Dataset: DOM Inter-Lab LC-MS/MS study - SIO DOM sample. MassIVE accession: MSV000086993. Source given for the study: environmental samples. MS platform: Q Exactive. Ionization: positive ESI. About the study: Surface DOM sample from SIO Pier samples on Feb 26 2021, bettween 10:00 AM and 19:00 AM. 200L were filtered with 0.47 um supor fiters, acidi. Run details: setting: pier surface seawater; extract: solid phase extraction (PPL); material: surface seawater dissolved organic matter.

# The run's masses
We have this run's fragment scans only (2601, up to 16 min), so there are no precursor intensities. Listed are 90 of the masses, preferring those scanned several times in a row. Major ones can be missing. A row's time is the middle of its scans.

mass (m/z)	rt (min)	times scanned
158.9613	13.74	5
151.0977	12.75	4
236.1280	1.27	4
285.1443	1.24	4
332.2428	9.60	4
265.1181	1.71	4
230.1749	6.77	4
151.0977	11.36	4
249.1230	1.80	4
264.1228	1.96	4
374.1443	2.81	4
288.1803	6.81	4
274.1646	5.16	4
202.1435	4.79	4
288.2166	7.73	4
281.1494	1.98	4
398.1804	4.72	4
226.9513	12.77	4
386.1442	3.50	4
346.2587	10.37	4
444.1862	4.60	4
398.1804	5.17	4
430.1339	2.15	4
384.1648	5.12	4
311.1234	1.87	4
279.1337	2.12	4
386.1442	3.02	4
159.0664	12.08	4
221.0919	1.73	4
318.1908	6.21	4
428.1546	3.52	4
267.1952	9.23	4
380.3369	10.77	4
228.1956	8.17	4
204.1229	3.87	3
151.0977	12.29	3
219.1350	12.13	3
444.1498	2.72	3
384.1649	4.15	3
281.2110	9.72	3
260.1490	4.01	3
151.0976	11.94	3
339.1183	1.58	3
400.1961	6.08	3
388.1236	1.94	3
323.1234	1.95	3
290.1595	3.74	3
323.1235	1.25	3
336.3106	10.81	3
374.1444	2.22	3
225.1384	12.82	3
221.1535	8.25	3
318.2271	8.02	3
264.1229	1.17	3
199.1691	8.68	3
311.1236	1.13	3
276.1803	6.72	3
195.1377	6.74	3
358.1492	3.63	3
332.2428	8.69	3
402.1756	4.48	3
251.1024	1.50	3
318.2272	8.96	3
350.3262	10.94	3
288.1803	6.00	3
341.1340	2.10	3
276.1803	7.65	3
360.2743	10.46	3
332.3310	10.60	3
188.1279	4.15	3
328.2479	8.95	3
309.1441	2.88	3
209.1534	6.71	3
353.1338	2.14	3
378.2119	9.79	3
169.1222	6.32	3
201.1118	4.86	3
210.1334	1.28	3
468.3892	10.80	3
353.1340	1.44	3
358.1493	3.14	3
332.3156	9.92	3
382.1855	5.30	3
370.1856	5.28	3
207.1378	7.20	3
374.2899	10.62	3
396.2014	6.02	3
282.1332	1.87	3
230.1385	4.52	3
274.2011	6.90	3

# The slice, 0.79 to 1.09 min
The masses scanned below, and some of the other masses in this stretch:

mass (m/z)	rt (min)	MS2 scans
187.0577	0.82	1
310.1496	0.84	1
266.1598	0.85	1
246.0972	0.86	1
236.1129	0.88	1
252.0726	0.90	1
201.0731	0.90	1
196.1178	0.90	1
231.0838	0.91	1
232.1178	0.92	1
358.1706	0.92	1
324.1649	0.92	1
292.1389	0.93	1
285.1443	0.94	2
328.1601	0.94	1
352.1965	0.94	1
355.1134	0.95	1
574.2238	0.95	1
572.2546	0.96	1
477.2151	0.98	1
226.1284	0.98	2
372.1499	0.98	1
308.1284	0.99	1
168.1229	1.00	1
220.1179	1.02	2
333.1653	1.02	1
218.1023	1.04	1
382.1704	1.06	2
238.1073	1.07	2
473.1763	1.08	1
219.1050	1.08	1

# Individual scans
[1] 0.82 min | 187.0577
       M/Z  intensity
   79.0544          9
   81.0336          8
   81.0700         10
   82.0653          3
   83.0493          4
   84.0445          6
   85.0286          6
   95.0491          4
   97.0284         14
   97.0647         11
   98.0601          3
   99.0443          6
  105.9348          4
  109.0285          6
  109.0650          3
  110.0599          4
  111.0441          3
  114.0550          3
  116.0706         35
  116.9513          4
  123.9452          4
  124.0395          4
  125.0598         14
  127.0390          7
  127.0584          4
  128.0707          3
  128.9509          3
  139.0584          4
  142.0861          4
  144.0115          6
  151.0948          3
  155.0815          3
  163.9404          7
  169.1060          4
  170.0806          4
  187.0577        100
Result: Best ion formula, uncertain: C6H12NaO5+. The call may need more than this one scan.

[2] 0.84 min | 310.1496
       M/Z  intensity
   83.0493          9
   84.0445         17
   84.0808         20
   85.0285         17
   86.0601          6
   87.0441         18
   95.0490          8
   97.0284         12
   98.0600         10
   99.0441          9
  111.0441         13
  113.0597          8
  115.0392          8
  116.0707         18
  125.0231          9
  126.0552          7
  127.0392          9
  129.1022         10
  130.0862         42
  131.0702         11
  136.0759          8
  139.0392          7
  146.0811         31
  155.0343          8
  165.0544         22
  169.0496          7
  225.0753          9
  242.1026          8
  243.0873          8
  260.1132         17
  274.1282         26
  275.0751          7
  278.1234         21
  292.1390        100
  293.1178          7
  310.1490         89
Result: Ion formula C12H24NO8+; adduct and structure open. Estimated probability 1.00.
Peak assignments: 83.0493 C5H7O+; 84.0445 C4H6NO+; 84.0808 C5H10N+; 85.0285 C4H5O2+; 86.0601 C4H8NO+; 87.0441 C4H7O2+; 95.0490 C6H7O+; 97.0284 C5H5O2+; 98.0600 C5H8NO+; 99.0441 C5H7O2+; 111.0441 C6H7O2+; 113.0597 C6H9O2+ loss of C6H15NO6; 115.0392 C5H7O3+ loss of C7H17NO5; 116.0707 C5H10NO2+ loss of C7H14O6; 125.0231 C6H5O3+; 126.0552 C6H8NO2+; 127.0392 C6H7O3+; 130.0862 C6H12NO2+ loss of C6H12O6; 131.0702 C6H11O3+ loss of C6H13NO5; 136.0759 C8H10NO+; 139.0392 C7H7O3+; 146.0811 C6H12NO3+ loss of C6H12O5; 155.0343 C7H7O4+; 165.0544 C9H9O3+; 169.0496 C8H9O4+; 225.0753 C11H13O5+; 242.1026 C11H16NO5+; 260.1132 C11H18NO6+; 274.1282 C12H20NO6+ loss of 2 H2O; 278.1234 C11H20NO7+ loss of CH4O; 292.1390 C12H22NO7+ loss of H2O; 310.1490 precursor

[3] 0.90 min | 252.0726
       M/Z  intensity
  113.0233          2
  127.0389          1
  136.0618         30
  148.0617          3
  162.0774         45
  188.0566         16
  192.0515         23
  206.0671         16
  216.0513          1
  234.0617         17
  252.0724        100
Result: Likely 2-(9H-purin-6-ylamino)butanedioic acid, O=C(O)CC(Nc1ncnc2[nH]cnc12)C(=O)O (C9H9N5O4, [M+H]+). Estimated probability 0.71. Class: Carboxylic acids and derivatives.
Ranked candidates for C9H9N5O4 [M+H]+: 2-(9H-purin-6-ylamino)butanedioic acid, O=C(O)CC(Nc1ncnc2[nH]cnc12)C(=O)O 0.71; none of these 0.29
Peak assignments: 113.0233 C5H5O3+ loss of C4H5N5O; 136.0618 C5H6N5+ protonated adenine; 148.0617 C6H6N5+ loss of C3H4O4; 162.0774 C7H8N5+ loss of C2H2O4; 188.0566 C8H6N5O+ loss of CH2O2 + H2O; 192.0515 C7H6N5O2+ loss of C2H4O2; 206.0671 C8H8N5O2+ loss of CH2O2; 234.0617 C9H8N5O3+ loss of H2O; 252.0724 precursor

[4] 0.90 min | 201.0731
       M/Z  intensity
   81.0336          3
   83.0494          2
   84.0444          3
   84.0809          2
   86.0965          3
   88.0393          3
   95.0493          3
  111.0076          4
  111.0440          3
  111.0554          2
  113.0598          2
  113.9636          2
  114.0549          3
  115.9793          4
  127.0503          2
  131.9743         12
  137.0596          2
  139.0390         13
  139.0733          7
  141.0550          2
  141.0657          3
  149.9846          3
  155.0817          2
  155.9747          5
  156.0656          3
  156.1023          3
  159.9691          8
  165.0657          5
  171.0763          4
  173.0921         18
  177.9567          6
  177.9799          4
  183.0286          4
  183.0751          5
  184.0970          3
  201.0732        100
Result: Low-mass fragments fit 171.0763 C7H11N2O3+, 156.0656 C7H10NO3+, 155.0817 C7H11N2O2+, 141.0657 C6H9N2O2+, 127.0503 C5H7N2O2+, 111.0554 C5H7N2O+, 84.0444 C4H6NO+.

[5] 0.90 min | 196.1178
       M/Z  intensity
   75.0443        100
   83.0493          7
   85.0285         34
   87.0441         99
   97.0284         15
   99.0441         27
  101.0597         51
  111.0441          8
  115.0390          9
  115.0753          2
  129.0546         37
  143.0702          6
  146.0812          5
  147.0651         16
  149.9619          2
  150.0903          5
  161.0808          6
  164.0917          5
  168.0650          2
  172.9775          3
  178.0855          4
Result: Ion formula C7H18NO5+; adduct and structure open. Estimated probability 1.00.
Peak assignments: 75.0443 C3H7O2+ loss of C4H11NO3; 83.0493 C5H7O+; 85.0285 C4H5O2+; 87.0441 C4H7O2+; 97.0284 C5H5O2+; 99.0441 C5H7O2+; 101.0597 C5H9O2+; 111.0441 C6H7O2+; 115.0390 C5H7O3+; 129.0546 C6H9O3+; 143.0702 C7H11O3+ loss of 2 H2O + NH3; 147.0651 C6H11O4+; 161.0808 C7H13O4+ loss of H2O + NH3; 164.0917 C6H14NO4+ loss of CH4O

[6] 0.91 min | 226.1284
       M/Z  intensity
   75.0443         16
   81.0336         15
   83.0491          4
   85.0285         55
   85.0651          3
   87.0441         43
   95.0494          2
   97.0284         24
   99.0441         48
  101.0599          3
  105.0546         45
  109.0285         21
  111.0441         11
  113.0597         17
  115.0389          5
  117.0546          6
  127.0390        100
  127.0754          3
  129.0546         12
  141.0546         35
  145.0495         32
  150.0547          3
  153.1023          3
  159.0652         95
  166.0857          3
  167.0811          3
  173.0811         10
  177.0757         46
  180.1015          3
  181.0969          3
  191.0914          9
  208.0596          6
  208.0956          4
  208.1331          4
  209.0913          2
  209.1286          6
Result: Ion formula C8H20NO6+; adduct and structure open. Estimated probability 1.00. Class: Organooxygen compounds.
Peak assignments: 75.0443 C3H7O2+ loss of C5H13NO4; 81.0336 C5H5O+; 85.0285 C4H5O2+; 87.0441 C4H7O2+; 97.0284 C5H5O2+; 99.0441 C5H7O2+; 105.0546 C4H9O3+ loss of C4H11NO3; 109.0285 C6H5O2+; 111.0441 C6H7O2+; 113.0597 C6H9O2+; 115.0389 C5H7O3+; 117.0546 C5H9O3+; 127.0390 C6H7O3+; 129.0546 C6H9O3+; 141.0546 C7H9O3+; 145.0495 C6H9O4+; 159.0652 C7H11O4+; 173.0811 C8H13O4+ loss of 2 H2O + NH3; 177.0757 C7H13O5+; 191.0914 C8H15O5+ loss of H2O + NH3

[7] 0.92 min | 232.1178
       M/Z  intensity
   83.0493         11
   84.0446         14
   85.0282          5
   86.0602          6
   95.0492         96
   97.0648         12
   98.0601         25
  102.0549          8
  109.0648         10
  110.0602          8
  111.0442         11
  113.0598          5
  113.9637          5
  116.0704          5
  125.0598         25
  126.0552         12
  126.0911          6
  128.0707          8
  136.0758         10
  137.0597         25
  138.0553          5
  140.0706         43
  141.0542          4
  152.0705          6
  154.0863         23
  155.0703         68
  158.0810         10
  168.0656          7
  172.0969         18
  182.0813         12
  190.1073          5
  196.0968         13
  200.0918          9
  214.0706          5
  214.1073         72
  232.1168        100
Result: Ion formula C10H18NO5+; adduct and structure open. Estimated probability 1.00.
Peak assignments: 83.0493 C5H7O+ loss of C5H11NO4; 84.0446 C4H6NO+ loss of C6H12O4; 85.0282 C4H5O2+ loss of C6H13NO3; 86.0602 C4H8NO+ loss of C6H10O4; 95.0492 C6H7O+ loss of C4H11NO4; 97.0648 C6H9O+ loss of C4H9NO4; 98.0601 C5H8NO+ loss of C5H10O4; 102.0549 C4H8NO2+ loss of C6H10O3; 109.0648 C7H9O+ loss of C3H9NO4; 110.0602 C6H8NO+ loss of C4H10O4; 111.0442 C6H7O2+ loss of C4H11NO3; 113.0598 C6H9O2+ loss of C4H9NO3; 116.0704 C5H10NO2+ loss of C5H8O3; 125.0598 C7H9O2+ loss of C3H9NO3; 126.0552 C6H8NO2+ loss of C4H10O3; 126.0911 C7H12NO+ loss of C3H6O4; 128.0707 C6H10NO2+ loss of C4H8O3; 136.0758 C8H10NO+; 137.0597 C8H9O2+; 138.0553 C7H8NO2+; 140.0706 C7H10NO2+ loss of C3H8O3; 141.0542 C7H9O3+ loss of C3H9NO2; 152.0705 C8H10NO2+; 154.0863 C8H12NO2+ loss of C2H6O3; 155.0703 C8H11O3+ loss of C2H7NO2; 158.0810 C7H12NO3+ loss of C3H6O2; 168.0656 C8H10NO3+; 172.0969 C8H14NO3+ loss of C2H4O2; 182.0813 C9H12NO3+; 190.1073 C8H16NO4+ loss of C2H2O; 196.0968 C10H14NO3+ loss of 2 H2O; 200.0918 C9H14NO4+ loss of CH4O; 214.1073 C10H16NO4+ loss of H2O; 232.1168 precursor

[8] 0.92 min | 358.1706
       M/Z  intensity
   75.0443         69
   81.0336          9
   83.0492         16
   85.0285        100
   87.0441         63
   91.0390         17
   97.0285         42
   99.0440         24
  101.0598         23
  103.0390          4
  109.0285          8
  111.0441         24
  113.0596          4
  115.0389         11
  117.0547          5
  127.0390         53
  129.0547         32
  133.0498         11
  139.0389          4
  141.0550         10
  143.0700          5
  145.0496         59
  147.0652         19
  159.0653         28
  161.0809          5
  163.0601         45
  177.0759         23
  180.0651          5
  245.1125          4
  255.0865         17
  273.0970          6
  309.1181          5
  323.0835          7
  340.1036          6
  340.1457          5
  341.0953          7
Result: Likely formula C13H24O10 ([M+NH4]+, ion C13H28NO10+). Estimated probability 0.99. Class: Organooxygen compounds.
Peak assignments: 75.0443 C3H7O2+; 81.0336 C5H5O+; 83.0492 C5H7O+; 85.0285 C4H5O2+; 87.0441 C4H7O2+; 91.0390 C3H7O3+; 97.0285 C5H5O2+; 99.0440 C5H7O2+; 101.0598 C5H9O2+; 109.0285 C6H5O2+; 111.0441 C6H7O2+; 113.0596 C6H9O2+; 115.0389 C5H7O3+; 117.0547 C5H9O3+; 127.0390 C6H7O3+; 129.0547 C6H9O3+; 133.0498 C5H9O4+; 139.0389 C7H7O3+; 141.0550 C7H9O3+; 143.0700 C7H11O3+; 145.0496 C6H9O4+; 147.0652 C6H11O4+; 159.0653 C7H11O4+; 161.0809 C7H13O4+ loss of C6H15NO6; 163.0601 C6H11O5+ loss of C7H17NO5; 177.0759 C7H13O5+ loss of C6H15NO5; 180.0651 C9H10NO3+; 255.0865 C12H15O6+; 273.0970 C12H17O7+; 309.1181 C12H21O9+

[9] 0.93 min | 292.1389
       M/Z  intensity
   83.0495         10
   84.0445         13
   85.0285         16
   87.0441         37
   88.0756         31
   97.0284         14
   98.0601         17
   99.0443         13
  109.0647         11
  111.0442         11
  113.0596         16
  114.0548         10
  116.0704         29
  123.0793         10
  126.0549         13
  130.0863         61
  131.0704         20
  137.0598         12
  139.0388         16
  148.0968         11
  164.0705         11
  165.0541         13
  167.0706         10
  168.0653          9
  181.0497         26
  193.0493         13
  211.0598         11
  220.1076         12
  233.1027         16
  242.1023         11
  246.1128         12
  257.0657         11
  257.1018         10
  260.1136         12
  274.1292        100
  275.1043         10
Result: Ion formula C12H22NO7+; adduct and structure open. Estimated probability 0.99.
Peak assignments: 83.0495 C5H7O+; 84.0445 C4H6NO+; 85.0285 C4H5O2+; 87.0441 C4H7O2+; 88.0756 C4H10NO+; 97.0284 C5H5O2+ loss of C7H17NO5; 98.0601 C5H8NO+ loss of C7H14O6; 99.0443 C5H7O2+ loss of C7H15NO5; 109.0647 C7H9O+ loss of C5H13NO6; 111.0442 C6H7O2+ loss of C6H15NO5; 113.0596 C6H9O2+ loss of C6H13NO5; 114.0548 C5H8NO2+ loss of C7H14O5; 116.0704 C5H10NO2+ loss of C7H12O5; 126.0549 C6H8NO2+ loss of C6H14O5; 130.0863 C6H12NO2+ loss of C6H10O5; 131.0704 C6H11O3+ loss of C6H11NO4; 137.0598 C8H9O2+; 139.0388 C7H7O3+; 148.0968 C6H14NO3+ loss of C6H8O4; 164.0705 C9H10NO2+; 165.0541 C9H9O3+; 167.0706 C9H11O3+; 181.0497 C9H9O4+; 193.0493 C10H9O4+; 211.0598 C10H11O5+; 233.1027 C10H17O6+ loss of C2H5NO; 242.1023 C11H16NO5+; 257.1018 C12H17O6+ loss of H2O + NH3; 260.1136 C11H18NO6+ loss of CH4O; 274.1292 C12H20NO6+ loss of H2O

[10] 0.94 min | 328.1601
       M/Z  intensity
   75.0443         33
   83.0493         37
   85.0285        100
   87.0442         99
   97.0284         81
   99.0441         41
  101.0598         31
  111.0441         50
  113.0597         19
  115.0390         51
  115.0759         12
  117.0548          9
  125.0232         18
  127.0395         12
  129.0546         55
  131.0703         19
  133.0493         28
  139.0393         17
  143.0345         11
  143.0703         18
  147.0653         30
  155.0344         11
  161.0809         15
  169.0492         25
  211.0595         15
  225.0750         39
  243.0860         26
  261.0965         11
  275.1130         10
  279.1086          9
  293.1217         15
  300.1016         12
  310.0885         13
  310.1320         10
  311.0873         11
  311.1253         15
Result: Likely formula C12H22O9 ([M+NH4]+, ion C12H26NO9+). Estimated probability 0.96. Class: Organooxygen compounds.
Peak assignments: 75.0443 C3H7O2+; 83.0493 C5H7O+; 85.0285 C4H5O2+; 87.0442 C4H7O2+; 97.0284 C5H5O2+; 99.0441 C5H7O2+; 101.0598 C5H9O2+; 111.0441 C6H7O2+; 113.0597 C6H9O2+; 115.0390 C5H7O3+; 115.0759 C6H11O2+; 117.0548 C5H9O3+; 125.0232 C6H5O3+; 127.0395 C6H7O3+; 129.0546 C6H9O3+; 131.0703 C6H11O3+ loss of C6H15NO6; 133.0493 C5H9O4+ loss of C7H17NO5; 139.0393 C7H7O3+; 143.0345 C6H7O4+; 143.0703 C7H11O3+; 147.0653 C6H11O4+ loss of C6H15NO5; 155.0344 C7H7O4+; 161.0809 C7H13O4+ loss of C5H13NO5; 169.0492 C8H9O4+; 211.0595 C10H11O5+; 225.0750 C11H13O5+; 243.0860 C11H15O6+; 261.0965 C11H17O7+; 275.1130 C12H19O7+ loss of 2 H2O + NH3

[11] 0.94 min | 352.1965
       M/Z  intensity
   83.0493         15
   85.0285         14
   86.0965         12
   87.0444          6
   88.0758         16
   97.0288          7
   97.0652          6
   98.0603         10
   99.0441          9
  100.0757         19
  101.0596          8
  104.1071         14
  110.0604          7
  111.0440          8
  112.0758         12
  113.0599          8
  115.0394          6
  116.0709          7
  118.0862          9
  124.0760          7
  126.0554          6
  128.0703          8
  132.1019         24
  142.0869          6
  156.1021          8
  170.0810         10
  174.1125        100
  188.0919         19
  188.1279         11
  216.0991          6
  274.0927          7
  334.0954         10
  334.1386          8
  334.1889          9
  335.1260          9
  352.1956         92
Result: Ion formula C15H30NO8+; adduct and structure open. Estimated probability 1.00. Class: Organooxygen compounds.
Peak assignments: 83.0493 C5H7O+; 85.0285 C4H5O2+; 86.0965 C5H12N+; 87.0444 C4H7O2+; 88.0758 C4H10NO+; 97.0288 C5H5O2+; 97.0652 C6H9O+; 98.0603 C5H8NO+; 99.0441 C5H7O2+; 100.0757 C5H10NO+; 101.0596 C5H9O2+; 104.1071 C5H14NO+; 110.0604 C6H8NO+; 111.0440 C6H7O2+; 112.0758 C6H10NO+; 113.0599 C6H9O2+; 115.0394 C5H7O3+; 116.0709 C5H10NO2+; 118.0862 C5H12NO2+; 124.0760 C7H10NO+; 126.0554 C6H8NO2+; 128.0703 C6H10NO2+; 132.1019 C6H14NO2+; 142.0869 C7H12NO2+; 156.1021 C8H14NO2+ loss of C7H16O6; 170.0810 C8H12NO3+; 174.1125 C8H16NO3+ loss of C7H14O5; 188.0919 C8H14NO4+ loss of C7H16O4; 188.1279 C9H18NO3+ loss of C6H12O5; 352.1956 precursor

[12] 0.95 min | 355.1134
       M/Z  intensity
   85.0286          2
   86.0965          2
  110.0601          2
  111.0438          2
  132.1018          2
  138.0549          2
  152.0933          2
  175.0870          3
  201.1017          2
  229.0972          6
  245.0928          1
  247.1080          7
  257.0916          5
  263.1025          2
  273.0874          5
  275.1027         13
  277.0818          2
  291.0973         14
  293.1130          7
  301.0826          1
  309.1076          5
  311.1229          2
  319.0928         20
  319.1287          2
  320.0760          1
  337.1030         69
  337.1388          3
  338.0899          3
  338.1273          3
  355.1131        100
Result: Likely formula C15H18N2O8 ([M+H]+, ion C15H19N2O8+). Estimated probability 0.88.
Ranked candidates for C15H18N2O8 [M+H]+: O=C(O)CCCC(NC=CC1=CC(C(=O)O)=NC(C(=O)O)C1)C(=O)O (in silico) 0.08; Nc1c(CC(=O)O)c(N)c(CC(=O)O)c(CC(=O)O)c1CCC(=O)O 0.04; Nc1c(CCC(=O)O)c(CC(=O)O)c(N)c(CC(=O)O)c1CC(=O)O 0.03; none of these 0.85
Peak assignments: 175.0870 C10H11N2O+ loss of C5H8O7; 229.0972 C13H13N2O2+ loss of C2H6O6; 247.1080 C13H15N2O3+ loss of C2H4O5; 257.0916 C14H13N2O3+; 273.0874 C14H13N2O4+; 275.1027 C14H15N2O4+ loss of CH4O4; 291.0973 C14H15N2O5+ loss of CH2O2 + H2O; 293.1130 C14H17N2O5+ loss of CH2O3; 309.1076 C14H17N2O6+ loss of CH2O2; 319.0928 C15H15N2O6+ loss of 2 H2O; 337.1030 C15H17N2O7+ loss of H2O; 355.1131 precursor

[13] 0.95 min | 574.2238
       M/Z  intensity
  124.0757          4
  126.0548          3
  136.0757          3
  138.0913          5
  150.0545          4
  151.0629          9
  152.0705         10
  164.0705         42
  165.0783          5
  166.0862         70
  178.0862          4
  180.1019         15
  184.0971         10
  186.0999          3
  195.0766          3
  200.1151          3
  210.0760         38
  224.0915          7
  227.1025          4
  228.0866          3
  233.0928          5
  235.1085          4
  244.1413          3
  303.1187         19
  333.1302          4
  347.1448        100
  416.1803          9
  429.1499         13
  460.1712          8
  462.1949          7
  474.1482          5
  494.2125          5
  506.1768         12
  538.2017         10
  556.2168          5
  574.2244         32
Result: Formula candidates: C24H36N3O13+, score 0.58. Top candidate: [M+H]+ of C24H35N3O13. If C24H36N3O13+: assigned product ions: 538.2017 C24H32N3O11+, 506.1768 C23H28N3O10+, 494.2125 C23H32N3O9+, 460.1712 C22H26N3O8+, 429.1499 C18H25N2O10+, 416.1803 C21H26N3O6+, 347.1448 C14H23N2O8+, 333.1302 C13H21N2O8+, 303.1187 C12H19N2O7+, 233.0928 C12H13N2O3+, 224.0915 C11H14NO4+, 210.0760 C10H12NO4+, 184.0971 C9H14NO3+, 180.1019 C10H14NO2+, 166.0862 C9H12NO2+, 164.0705 C9H10NO2+, 152.0705 C8H10NO2+, 138.0913 C8H12NO+, 124.0757 C7H10NO+.

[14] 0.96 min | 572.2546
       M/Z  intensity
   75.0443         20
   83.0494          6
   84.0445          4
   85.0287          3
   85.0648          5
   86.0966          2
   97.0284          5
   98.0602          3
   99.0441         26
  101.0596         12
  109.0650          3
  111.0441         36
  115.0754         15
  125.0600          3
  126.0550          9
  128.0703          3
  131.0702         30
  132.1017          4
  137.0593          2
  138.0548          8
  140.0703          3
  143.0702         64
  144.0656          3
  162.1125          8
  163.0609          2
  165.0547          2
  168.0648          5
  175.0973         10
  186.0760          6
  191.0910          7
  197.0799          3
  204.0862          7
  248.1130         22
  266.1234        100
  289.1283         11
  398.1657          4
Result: Best ion formula, uncertain: C23H42NO15+. Estimated probability 0.67.
Peak assignments: 75.0443 C3H7O2+; 83.0494 C5H7O+; 84.0445 C4H6NO+; 85.0648 C5H9O+; 97.0284 C5H5O2+; 99.0441 C5H7O2+; 101.0596 C5H9O2+; 111.0441 C6H7O2+; 115.0754 C6H11O2+; 126.0550 C6H8NO2+; 131.0702 C6H11O3+; 138.0548 C7H8NO2+; 143.0702 C7H11O3+; 162.1125 C7H16NO3+; 168.0648 C8H10NO3+; 175.0973 C8H15O4+; 186.0760 C8H12NO4+; 191.0910 C8H15O5+; 204.0862 C8H14NO5+; 248.1130 C10H18NO6+; 266.1234 C10H20NO7+; 289.1283 C13H21O7+; 398.1657 C15H28NO11+ loss of C8H14O4

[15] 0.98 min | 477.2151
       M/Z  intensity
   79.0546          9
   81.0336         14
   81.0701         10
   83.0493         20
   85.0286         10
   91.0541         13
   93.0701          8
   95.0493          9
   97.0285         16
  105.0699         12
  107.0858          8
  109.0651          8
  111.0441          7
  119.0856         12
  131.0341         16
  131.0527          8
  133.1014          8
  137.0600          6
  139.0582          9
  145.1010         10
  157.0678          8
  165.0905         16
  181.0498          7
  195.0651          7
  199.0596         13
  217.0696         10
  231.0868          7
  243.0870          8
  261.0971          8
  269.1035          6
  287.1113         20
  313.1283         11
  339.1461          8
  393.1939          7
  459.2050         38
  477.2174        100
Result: Losses from the precursor: H2O to 459.2050. Low-mass fragments fit 145.1010 C11H13+, 137.0600 C8H9O2+, 133.1014 C10H13+, 131.0341 C5H7O4+, 119.0856 C9H11+, 111.0441 C6H7O2+, 109.0651 C7H9O+, 107.0858 C8H11+, 105.0699 C8H9+, 97.0285 C5H5O2+, 95.0493 C6H7O+, 93.0701 C7H9+, 91.0541 C7H7+, 85.0286 C4H5O2+, 83.0493 C5H7O+, 81.0701 C6H9+, 81.0336 C5H5O+, 79.0546 C6H7+. Possible markers: 91.0541 (benzyl or tropylium).

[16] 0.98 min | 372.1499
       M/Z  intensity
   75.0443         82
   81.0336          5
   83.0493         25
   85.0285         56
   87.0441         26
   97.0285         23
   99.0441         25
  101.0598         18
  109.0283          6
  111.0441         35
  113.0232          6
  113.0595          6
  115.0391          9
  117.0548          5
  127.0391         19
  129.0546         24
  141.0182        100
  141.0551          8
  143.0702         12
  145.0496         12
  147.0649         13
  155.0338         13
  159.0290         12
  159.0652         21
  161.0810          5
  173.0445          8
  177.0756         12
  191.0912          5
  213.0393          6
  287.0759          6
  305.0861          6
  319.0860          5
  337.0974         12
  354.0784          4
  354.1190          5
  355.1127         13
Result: Tentatively COC1OC(C(=O)O)C(OC2OC(C)C(O)C(O)C2O)C(O)C1O or a related isomer (C13H22O11, [M+NH4]+). Estimated probability 0.51. Class: Organooxygen compounds.
Peak assignments: 75.0443 C3H7O2+; 81.0336 C5H5O+; 83.0493 C5H7O+; 85.0285 C4H5O2+; 87.0441 C4H7O2+; 97.0285 C5H5O2+; 99.0441 C5H7O2+; 101.0598 C5H9O2+; 109.0283 C6H5O2+; 111.0441 C6H7O2+; 113.0232 C5H5O3+; 113.0595 C6H9O2+; 115.0391 C5H7O3+; 117.0548 C5H9O3+; 127.0391 C6H7O3+; 129.0546 C6H9O3+; 141.0182 C6H5O4+; 141.0551 C7H9O3+; 143.0702 C7H11O3+; 145.0496 C6H9O4+; 147.0649 C6H11O4+; 155.0338 C7H7O4+; 159.0290 C6H7O5+; 159.0652 C7H11O4+; 161.0810 C7H13O4+; 173.0445 C7H9O5+; 177.0756 C7H13O5+ loss of C6H13NO6; 191.0912 C8H15O5+ loss of C5H11NO6; 287.0759 C12H15O8+; 305.0861 C12H17O9+

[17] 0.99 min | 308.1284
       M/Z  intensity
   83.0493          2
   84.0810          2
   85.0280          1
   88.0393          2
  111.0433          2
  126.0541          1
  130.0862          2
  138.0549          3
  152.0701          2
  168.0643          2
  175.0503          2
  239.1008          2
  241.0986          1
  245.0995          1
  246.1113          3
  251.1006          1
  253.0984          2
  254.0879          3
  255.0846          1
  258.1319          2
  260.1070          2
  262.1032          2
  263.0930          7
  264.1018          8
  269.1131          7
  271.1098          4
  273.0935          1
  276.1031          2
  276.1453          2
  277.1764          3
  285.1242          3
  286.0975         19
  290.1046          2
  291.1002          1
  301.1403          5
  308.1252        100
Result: Losses from the precursor: CH4O to 276.1031. Low-mass fragments fit 138.0549 C7H8NO2+, 130.0862 C6H12NO2+, 88.0393 C3H6NO2+, 85.0280 C4H5O2+, 84.0810 C5H10N+, 83.0493 C5H7O+.

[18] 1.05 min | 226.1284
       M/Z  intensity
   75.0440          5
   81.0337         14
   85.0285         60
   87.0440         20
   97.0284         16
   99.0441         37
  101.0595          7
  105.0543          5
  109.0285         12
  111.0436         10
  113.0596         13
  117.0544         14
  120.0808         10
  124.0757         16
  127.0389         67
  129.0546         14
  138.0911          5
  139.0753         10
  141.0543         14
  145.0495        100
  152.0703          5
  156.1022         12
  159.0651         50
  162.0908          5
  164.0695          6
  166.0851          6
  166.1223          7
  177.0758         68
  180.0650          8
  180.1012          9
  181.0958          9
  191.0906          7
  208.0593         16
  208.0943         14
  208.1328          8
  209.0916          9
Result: Likely formula C8H16O6 ([M+NH4]+, ion C8H20NO6+). Estimated probability 0.96. Class: Organooxygen compounds.
Peak assignments: 75.0440 C3H7O2+ loss of C5H13NO4; 81.0337 C5H5O+; 85.0285 C4H5O2+; 87.0440 C4H7O2+; 97.0284 C5H5O2+; 99.0441 C5H7O2+; 101.0595 C5H9O2+; 105.0543 C4H9O3+ loss of C4H11NO3; 109.0285 C6H5O2+; 111.0436 C6H7O2+; 113.0596 C6H9O2+; 117.0544 C5H9O3+; 127.0389 C6H7O3+; 129.0546 C6H9O3+; 141.0543 C7H9O3+; 145.0495 C6H9O4+; 159.0651 C7H11O4+; 177.0758 C7H13O5+; 191.0906 C8H15O5+ loss of H2O + NH3

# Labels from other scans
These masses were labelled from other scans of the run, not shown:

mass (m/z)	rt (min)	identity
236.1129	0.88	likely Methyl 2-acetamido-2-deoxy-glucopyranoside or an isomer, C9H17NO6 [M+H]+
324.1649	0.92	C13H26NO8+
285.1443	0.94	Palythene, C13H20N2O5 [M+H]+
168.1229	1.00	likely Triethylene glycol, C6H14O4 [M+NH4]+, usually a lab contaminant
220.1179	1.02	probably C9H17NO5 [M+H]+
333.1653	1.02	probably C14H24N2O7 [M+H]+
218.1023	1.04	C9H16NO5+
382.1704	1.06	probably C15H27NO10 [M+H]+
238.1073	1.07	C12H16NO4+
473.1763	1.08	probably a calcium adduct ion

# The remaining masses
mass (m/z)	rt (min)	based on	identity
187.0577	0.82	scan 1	tentatively C6H12NaO5+
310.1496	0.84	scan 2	C12H24NO8+
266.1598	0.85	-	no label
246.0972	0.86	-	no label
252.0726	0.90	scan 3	likely 2-(9H-purin-6-ylamino)butanedioic acid, C9H9N5O4 [M+H]+
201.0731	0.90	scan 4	no label
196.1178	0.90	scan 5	C7H18NO5+
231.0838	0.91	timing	probably [M+Na]+ of the molecule that gives 226.1284 (C8H16O6)
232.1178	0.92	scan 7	C10H18NO5+
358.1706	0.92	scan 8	probably C13H24O10 [M+NH4]+
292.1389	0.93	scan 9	C12H22NO7+
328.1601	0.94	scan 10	probably C12H22O9 [M+NH4]+
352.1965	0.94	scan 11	C15H30NO8+
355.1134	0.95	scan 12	probably C15H18N2O8 [M+H]+
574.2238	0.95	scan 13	no label
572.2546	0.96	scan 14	tentatively C23H42NO15+
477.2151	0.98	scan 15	no label
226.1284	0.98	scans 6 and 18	probably C8H16O6 [M+NH4]+
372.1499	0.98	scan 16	tentatively COC1OC(C(=O)O)C(OC2OC(C)C(O)C(O)C2O)C(O)C1O or an isomer, C13H22O11 [M+NH4]+
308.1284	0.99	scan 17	no label
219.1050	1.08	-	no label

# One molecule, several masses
- At 0.98 min, 2 masses probably come from one molecule, C8H16O6: 226.1284 [M+NH4]+ and 231.0838 [M+Na]+.